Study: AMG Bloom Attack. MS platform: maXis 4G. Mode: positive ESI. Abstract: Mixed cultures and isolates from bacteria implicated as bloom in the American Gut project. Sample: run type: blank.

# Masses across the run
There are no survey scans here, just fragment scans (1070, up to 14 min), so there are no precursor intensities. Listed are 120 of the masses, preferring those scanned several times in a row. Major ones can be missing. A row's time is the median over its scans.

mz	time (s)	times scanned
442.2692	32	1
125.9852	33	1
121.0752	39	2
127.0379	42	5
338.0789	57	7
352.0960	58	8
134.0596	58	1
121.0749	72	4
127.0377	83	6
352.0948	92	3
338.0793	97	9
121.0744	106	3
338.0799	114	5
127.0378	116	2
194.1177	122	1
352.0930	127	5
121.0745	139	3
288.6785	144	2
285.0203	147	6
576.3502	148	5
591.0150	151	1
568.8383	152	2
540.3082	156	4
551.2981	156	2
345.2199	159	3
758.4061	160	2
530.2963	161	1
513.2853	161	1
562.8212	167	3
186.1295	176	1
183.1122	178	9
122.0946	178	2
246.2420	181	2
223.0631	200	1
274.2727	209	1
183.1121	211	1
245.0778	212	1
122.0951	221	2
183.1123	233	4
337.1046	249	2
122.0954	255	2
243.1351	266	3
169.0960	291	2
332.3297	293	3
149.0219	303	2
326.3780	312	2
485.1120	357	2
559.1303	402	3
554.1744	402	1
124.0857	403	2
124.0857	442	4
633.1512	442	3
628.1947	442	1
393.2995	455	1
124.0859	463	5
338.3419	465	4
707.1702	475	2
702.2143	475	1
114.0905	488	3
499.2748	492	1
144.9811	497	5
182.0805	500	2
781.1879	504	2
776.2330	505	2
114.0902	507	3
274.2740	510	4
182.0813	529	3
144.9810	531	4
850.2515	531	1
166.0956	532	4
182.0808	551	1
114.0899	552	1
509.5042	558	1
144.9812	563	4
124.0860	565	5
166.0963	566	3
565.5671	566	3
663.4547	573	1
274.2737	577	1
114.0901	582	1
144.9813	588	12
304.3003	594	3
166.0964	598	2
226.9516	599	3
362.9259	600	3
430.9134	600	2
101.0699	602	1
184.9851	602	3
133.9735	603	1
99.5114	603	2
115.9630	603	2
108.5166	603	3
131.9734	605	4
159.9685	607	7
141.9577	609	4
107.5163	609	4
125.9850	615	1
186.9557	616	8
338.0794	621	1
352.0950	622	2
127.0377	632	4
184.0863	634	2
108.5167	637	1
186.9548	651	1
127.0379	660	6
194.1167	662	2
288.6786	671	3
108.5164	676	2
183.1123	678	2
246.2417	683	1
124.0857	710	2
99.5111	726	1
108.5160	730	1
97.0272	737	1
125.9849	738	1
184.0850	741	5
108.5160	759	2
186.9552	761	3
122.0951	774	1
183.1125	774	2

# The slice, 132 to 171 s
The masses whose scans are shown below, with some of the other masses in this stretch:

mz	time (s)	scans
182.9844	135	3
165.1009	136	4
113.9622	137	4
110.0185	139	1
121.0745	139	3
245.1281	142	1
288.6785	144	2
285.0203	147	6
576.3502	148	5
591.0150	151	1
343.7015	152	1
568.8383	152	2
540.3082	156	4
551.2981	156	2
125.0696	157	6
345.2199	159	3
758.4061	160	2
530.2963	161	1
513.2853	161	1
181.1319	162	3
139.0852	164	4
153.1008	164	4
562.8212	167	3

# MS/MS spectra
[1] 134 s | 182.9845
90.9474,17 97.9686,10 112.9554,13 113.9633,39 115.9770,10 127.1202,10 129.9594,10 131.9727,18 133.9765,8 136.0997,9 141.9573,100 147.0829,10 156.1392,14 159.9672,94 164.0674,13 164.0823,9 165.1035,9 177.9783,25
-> Reads as inorganic or metal-containing ion. This scan alone may not settle the call. Estimated probability 0.78.

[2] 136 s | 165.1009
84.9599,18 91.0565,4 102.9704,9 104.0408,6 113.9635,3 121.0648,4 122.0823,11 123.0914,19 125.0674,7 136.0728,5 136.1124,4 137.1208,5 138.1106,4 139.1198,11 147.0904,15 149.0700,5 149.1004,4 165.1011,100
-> Best ion formula, uncertain: C9H13N2O+. This scan alone may not settle the call.

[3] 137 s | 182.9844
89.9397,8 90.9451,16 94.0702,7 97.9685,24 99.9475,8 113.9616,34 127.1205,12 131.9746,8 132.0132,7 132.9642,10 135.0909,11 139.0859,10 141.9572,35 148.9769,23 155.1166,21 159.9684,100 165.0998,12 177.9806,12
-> Reads as inorganic or metal-containing ion. This scan alone may not settle the call. Estimated probability 0.78.

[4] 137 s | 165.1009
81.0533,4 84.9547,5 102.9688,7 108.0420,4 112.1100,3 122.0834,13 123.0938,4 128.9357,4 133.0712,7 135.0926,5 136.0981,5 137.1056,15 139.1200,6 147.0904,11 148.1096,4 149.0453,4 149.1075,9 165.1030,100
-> Best ion formula, uncertain: C9H13N2O+. This scan alone may not settle the call.

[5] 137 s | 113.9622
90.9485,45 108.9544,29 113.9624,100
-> Reads as inorganic or metal-containing ion. This scan alone may not settle the call. Estimated probability 0.75.

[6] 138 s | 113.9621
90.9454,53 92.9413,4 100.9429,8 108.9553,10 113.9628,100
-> Reads as inorganic or metal-containing ion. This scan alone may not settle the call. Estimated probability 0.71.

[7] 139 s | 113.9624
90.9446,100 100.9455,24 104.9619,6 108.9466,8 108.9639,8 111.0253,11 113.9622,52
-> Reads as inorganic or metal-containing ion. This scan alone may not settle the call. Estimated probability 0.55.

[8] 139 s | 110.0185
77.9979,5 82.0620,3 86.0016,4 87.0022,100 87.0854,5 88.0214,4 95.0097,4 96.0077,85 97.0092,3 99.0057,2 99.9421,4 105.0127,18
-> Reads as inorganic or metal-containing ion. Estimated probability 0.81.

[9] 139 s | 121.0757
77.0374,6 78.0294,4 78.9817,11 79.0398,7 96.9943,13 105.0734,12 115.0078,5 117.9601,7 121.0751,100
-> Best ion formula, uncertain: C7H9N2+.

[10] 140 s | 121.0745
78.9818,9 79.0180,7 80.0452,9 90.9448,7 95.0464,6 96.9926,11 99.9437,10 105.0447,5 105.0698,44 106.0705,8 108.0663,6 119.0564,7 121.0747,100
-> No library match. No confident formula.

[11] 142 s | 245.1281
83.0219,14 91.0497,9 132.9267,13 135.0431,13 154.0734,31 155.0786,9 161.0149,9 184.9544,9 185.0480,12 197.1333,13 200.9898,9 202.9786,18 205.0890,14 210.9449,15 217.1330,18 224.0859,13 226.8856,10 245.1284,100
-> Best ion formula, uncertain: C14H17N2O2+. This scan alone may not settle the call.

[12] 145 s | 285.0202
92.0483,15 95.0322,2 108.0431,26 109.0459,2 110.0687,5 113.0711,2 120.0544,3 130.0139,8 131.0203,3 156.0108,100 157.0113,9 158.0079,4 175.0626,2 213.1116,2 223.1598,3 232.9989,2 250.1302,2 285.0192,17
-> [M+H]+ of C10H9ClN4O2S, probably Sulfachloropyridazine, Nc1ccc(S(=O)(=O)Nc2ccc(Cl)nn2)cc1. Estimated probability 0.89. Class: Benzene and substituted derivatives.
Structure candidates for C10H9ClN4O2S [M+H]+, most likely first: Sulfachloropyridazine, Nc1ccc(S(=O)(=O)Nc2ccc(Cl)nn2)cc1 (0.89); Sulfaclozine, Nc1ccc(S(=O)(=O)Nc2cncc(Cl)n2)cc1 (0.04); other (0.07)
Annotated peaks: 285.0192 C10H10ClN4O2S+ precursor; 156.0108 C6H6NO2S+; 108.0431 C6H6NO+; 92.0483 C6H6N+

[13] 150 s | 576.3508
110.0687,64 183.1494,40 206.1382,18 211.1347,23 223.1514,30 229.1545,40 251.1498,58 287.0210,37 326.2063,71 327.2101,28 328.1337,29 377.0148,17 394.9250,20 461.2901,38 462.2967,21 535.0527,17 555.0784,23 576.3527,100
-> Best ion formula, uncertain: C28H46N7O6+. Estimated probability 0.58.
Structure candidates for C28H45N7O6 [M+H]+, most likely first: CC(C)CC(NC(=O)C1CCCN1C(=O)C(CC(C)C)NC(=O)C(N)Cc1cnc[nH]1)C(=O)N1CCCC1C(=O)O (0.12); CC(C)CC(N)C(=O)NC(Cc1cnc[nH]1)C(=O)N1CCCC1C(=O)NC(CC(C)C)C(=O)N1CCCC1C(=O)O (in silico) (0.08); CCC(C)C(NC(=O)C1CCCN1C(=O)C(NC(=O)C(N)Cc1cnc[nH]1)C(C)CC)C(=O)N1CCCC1C(=O)O (in silico) (0.03); other (0.77)
Annotated peaks: 576.3527 C28H46N7O6+ precursor; 328.1337 C11H18N7O5+; 229.1545 C11H21N2O3+; 183.1494 C10H19N2O+

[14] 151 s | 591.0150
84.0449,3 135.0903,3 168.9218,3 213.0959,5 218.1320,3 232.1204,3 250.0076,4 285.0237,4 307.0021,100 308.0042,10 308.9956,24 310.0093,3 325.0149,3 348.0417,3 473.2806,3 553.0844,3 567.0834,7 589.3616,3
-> Comes out with scan 12, and together they fit one molecule, C10H9ClN4O2S, as [M+H]+ there and [2M+Na]+ here. The ion is then C20H18Cl2N8NaO4S2+.

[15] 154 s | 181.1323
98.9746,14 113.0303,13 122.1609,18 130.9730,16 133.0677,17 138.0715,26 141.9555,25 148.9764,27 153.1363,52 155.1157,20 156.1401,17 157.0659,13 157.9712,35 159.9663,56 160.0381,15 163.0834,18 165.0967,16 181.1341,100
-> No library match. No confident formula. Precursor loses CO to 153.1363.

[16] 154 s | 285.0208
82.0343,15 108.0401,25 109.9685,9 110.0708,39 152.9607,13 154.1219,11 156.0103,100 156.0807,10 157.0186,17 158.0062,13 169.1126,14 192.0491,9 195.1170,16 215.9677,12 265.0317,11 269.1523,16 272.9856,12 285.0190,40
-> Tentatively Sulfachloropyridazine, Nc1ccc(S(=O)(=O)Nc2ccc(Cl)nn2)cc1 (C10H9ClN4O2S, [M+H]+). Estimated probability 0.58. Class: Benzene and substituted derivatives.
Structure candidates for C10H9ClN4O2S [M+H]+, most likely first: Sulfachloropyridazine, Nc1ccc(S(=O)(=O)Nc2ccc(Cl)nn2)cc1 (0.58); Sulfaclozine, Nc1ccc(S(=O)(=O)Nc2cncc(Cl)n2)cc1 (0.24); other (0.18)
Annotated peaks: 285.0190 C10H10ClN4O2S+ precursor; 156.0103 C6H6NO2S+; 110.0708 C5H8N3+; 109.9685 C4NOS+

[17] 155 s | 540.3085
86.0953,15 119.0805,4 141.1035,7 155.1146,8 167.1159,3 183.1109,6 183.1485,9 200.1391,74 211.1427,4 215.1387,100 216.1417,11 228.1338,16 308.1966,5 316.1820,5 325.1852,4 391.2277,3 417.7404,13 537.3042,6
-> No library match. No confident formula. Small ions: 141.1035 C7H13N2O+, 86.0953 C5H12N+.

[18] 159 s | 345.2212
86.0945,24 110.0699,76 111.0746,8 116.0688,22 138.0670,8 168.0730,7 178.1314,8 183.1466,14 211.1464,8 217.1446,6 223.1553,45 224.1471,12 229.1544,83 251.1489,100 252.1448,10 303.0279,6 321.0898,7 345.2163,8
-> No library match. No confident formula. Small ions: 116.0688 C5H10NO2+, 86.0945 C5H12N+.

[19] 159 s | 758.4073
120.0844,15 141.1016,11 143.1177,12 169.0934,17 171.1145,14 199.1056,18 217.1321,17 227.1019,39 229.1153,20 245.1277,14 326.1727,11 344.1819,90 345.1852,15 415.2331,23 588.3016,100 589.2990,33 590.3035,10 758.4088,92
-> C37H56N7O10+; most likely C37H55N7O10 as [M+H]+. No structure assigned. Estimated probability 0.83. Class: Carboxylic acids and derivatives.
Structure candidates for C37H55N7O10 [M+H]+, most likely first: CC(NC(=O)C(N)C(C)C)C(=O)N1CCCC1C(=O)NC(Cc1ccccc1)C(=O)N1CCCC1C(=O)NC(CCC(=O)O)C(=O)NC(C(=O)O)C(C)C (in silico) (0.22); other (0.78)
Annotated peaks: 758.4088 C37H56N7O10+ precursor; 245.1277 C14H17N2O2+; 217.1321 C13H17N2O+; 143.1177 C7H15N2O+; 141.1016 C7H13N2O+

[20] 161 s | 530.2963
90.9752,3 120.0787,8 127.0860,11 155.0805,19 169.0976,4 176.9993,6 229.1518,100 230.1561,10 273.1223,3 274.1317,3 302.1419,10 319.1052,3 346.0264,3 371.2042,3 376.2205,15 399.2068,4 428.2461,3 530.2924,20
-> Tentatively CCC(C)C(NC(=O)C1CCCN1C(=O)C(Cc1ccccc1)NC(=O)C1CCCN1C(=O)CN)C(=O)O or a related isomer (C27H39N5O6, [M+H]+). Estimated probability 0.52. Class: Polypeptides.
Structure candidates for C27H39N5O6 [M+H]+, most likely first: CCC(C)C(NC(=O)C1CCCN1C(=O)C(Cc1ccccc1)NC(=O)C1CCCN1C(=O)CN)C(=O)O (0.45); CC(C)CC(NC(=O)C1CCCN1C(=O)C(Cc1ccccc1)NC(=O)C1CCCN1C(=O)CN)C(=O)O (0.14); other (0.41)
Annotated peaks: 530.2924 C27H40N5O6+ precursor; 399.2068 C26H27N2O2+; 155.0805 C7H11N2O2+; 127.0860 C6H11N2O+

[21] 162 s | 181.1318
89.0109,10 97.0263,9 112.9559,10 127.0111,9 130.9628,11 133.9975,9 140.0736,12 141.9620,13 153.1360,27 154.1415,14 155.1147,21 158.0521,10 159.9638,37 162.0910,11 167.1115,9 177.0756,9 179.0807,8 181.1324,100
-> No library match. No confident formula. Precursor loses CO to 153.1360.

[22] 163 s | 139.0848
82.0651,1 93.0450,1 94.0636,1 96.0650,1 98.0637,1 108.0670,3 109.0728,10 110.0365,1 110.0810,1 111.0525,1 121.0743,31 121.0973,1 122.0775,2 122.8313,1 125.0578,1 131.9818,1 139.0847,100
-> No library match. No confident formula. Precursor loses H2O to 121.0743, CH2O to 109.0728.

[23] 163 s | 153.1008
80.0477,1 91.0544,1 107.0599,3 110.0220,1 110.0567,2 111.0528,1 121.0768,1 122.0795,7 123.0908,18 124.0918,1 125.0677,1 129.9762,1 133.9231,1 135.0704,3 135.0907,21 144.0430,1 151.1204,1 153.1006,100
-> C8H13N2O+; most likely C8H12N2O as [M+H]+. No structure assigned. This scan alone may not settle the call. Estimated probability 0.78.
Structure candidates for C8H12N2O [M+H]+, most likely first: 2-(3,6-dimethylpyrazin-2-yl)ethanol, Cc1cnc(C)c(CCO)n1 (0.25); 2-(5,6-dimethylpyrazin-2-yl)ethanol, Cc1ncc(CCO)nc1C (0.05); Cc1cnc(CCO)c(C)n1 (in silico) (0.04); other (0.66)
Annotated peaks: 153.1006 C8H13N2O+ precursor; 135.0907 C8H11N2+ (loss of H2O); 123.0908 C7H11N2+ (loss of CH2O); 121.0768 C7H9N2+ (loss of CH4O); 107.0599 C6H7N2+ (loss of C2H6O); 91.0544 C7H7+ (loss of CH6N2O); 80.0477 C5H6N+ (loss of C3H7NO)

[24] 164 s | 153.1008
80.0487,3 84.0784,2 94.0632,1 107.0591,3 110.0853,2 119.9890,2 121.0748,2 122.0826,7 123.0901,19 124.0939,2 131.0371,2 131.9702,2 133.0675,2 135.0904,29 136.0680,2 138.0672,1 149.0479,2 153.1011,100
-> Best ion formula, uncertain: C8H13N2O+. This scan alone may not settle the call. Estimated probability 0.66.
Annotated peaks: 153.1011 C8H13N2O+ precursor; 135.0904 C8H11N2+ (loss of H2O); 123.0901 C7H11N2+ (loss of CH2O); 121.0748 C7H9N2+ (loss of CH4O); 107.0591 C6H7N2+ (loss of C2H6O); 80.0487 C5H6N+ (loss of C3H7NO)

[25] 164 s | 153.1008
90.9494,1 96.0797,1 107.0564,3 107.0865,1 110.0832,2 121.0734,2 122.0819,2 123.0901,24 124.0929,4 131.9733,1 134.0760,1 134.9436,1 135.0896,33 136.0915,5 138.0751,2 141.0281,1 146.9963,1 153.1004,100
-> Best ion formula, uncertain: C8H13N2O+. This scan alone may not settle the call. Estimated probability 0.66.
Annotated peaks: 153.1004 C8H13N2O+ precursor; 135.0896 C8H11N2+ (loss of H2O); 123.0901 C7H11N2+ (loss of CH2O)

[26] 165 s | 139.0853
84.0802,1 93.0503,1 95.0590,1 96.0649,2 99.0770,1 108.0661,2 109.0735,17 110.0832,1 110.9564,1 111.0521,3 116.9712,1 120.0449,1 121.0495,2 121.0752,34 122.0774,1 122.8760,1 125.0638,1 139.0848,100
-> C7H11N2O+; most likely C7H10N2O as [M+H]+. No structure assigned. This scan alone may not settle the call. Estimated probability 0.80.
Structure candidates for C7H10N2O [M+H]+, most likely first: 3-(2-methyl-1H-imidazol-5-yl)prop-2-en-1-ol, Cc1ncc(C=CCO)[nH]1 (0.07); 3-(5-methyl-1H-imidazol-4-yl)prop-2-en-1-ol, Cc1[nH]cnc1C=CCO (0.06); other (0.87)
Annotated peaks: 139.0848 C7H11N2O+ precursor; 121.0752 C7H9N2+ (loss of H2O)

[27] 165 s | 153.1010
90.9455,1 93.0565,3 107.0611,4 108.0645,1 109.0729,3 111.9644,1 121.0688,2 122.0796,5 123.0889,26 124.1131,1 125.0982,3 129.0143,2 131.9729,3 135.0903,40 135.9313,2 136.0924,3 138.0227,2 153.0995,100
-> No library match. No confident formula. Precursor loses H2O to 135.0903.

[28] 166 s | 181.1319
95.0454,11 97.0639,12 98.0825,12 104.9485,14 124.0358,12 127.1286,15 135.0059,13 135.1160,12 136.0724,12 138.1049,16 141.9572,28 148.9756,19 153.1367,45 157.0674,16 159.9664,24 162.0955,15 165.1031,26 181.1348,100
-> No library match. No confident formula. Precursor loses CO to 153.1367, C2H7N to 136.0724.

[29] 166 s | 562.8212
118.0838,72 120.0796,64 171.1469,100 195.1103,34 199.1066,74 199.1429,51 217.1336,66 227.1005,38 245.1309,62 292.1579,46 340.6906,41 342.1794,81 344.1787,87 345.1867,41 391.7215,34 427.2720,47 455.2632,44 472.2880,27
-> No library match. No confident formula.

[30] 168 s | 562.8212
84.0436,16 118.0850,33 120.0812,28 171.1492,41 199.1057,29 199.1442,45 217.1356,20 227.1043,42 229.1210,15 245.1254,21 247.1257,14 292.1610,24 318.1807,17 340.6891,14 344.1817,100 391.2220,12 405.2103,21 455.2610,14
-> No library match. No confident formula. Small ions: 120.0812 C8H10N+, 118.0850 C5H12NO2+.

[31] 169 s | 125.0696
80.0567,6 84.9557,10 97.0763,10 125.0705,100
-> C6H9N2O+; most likely C6H8N2O as [M+H]+. No structure assigned.

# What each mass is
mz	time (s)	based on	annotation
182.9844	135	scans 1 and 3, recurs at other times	probably an inorganic or metal-containing ion (perhaps background, or a peak's tail)
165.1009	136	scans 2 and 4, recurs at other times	tentatively C9H13N2O+ (perhaps background, or a peak's tail)
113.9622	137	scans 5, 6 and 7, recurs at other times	probably an inorganic or metal-containing ion (perhaps background, or a peak's tail)
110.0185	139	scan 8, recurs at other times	probably an inorganic or metal-containing ion (perhaps background, or a peak's tail)
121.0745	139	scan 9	tentatively C7H9N2+
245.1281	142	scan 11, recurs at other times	tentatively C14H17N2O2+ (perhaps background, or a peak's tail)
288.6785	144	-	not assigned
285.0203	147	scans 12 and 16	likely Sulfachloropyridazine, C10H9ClN4O2S [M+H]+, often an added standard
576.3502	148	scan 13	tentatively C28H46N7O6+
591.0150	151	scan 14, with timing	probably [2M+Na]+ of the molecule that gives 285.0203 (likely Sulfachloropyridazine), often an added standard
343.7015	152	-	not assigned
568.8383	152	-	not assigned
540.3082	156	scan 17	not assigned
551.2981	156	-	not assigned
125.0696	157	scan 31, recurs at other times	probably C6H8N2O [M+H]+ (perhaps background, or a peak's tail)
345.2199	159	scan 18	not assigned
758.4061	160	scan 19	probably C37H55N7O10 [M+H]+
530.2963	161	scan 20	tentatively CCC(C)C(NC(=O)C1CCCN1C(=O)C(Cc1ccccc1)NC(=O)C1CCCN1C(=O)CN)C(=O)O or an isomer, C27H39N5O6 [M+H]+
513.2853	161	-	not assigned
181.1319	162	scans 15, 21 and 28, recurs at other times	not assigned (perhaps background, or a peak's tail)
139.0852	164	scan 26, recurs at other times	probably C7H10N2O [M+H]+ (perhaps background, or a peak's tail)
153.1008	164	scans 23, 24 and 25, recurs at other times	probably C8H12N2O [M+H]+ (perhaps background, or a peak's tail)
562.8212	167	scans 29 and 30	not assigned

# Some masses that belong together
- At 147 s, 2 masses probably come from one molecule, likely Sulfachloropyridazine (C10H9ClN4O2S), often an added standard: 285.0203 [M+H]+ and 591.0150 [2M+Na]+.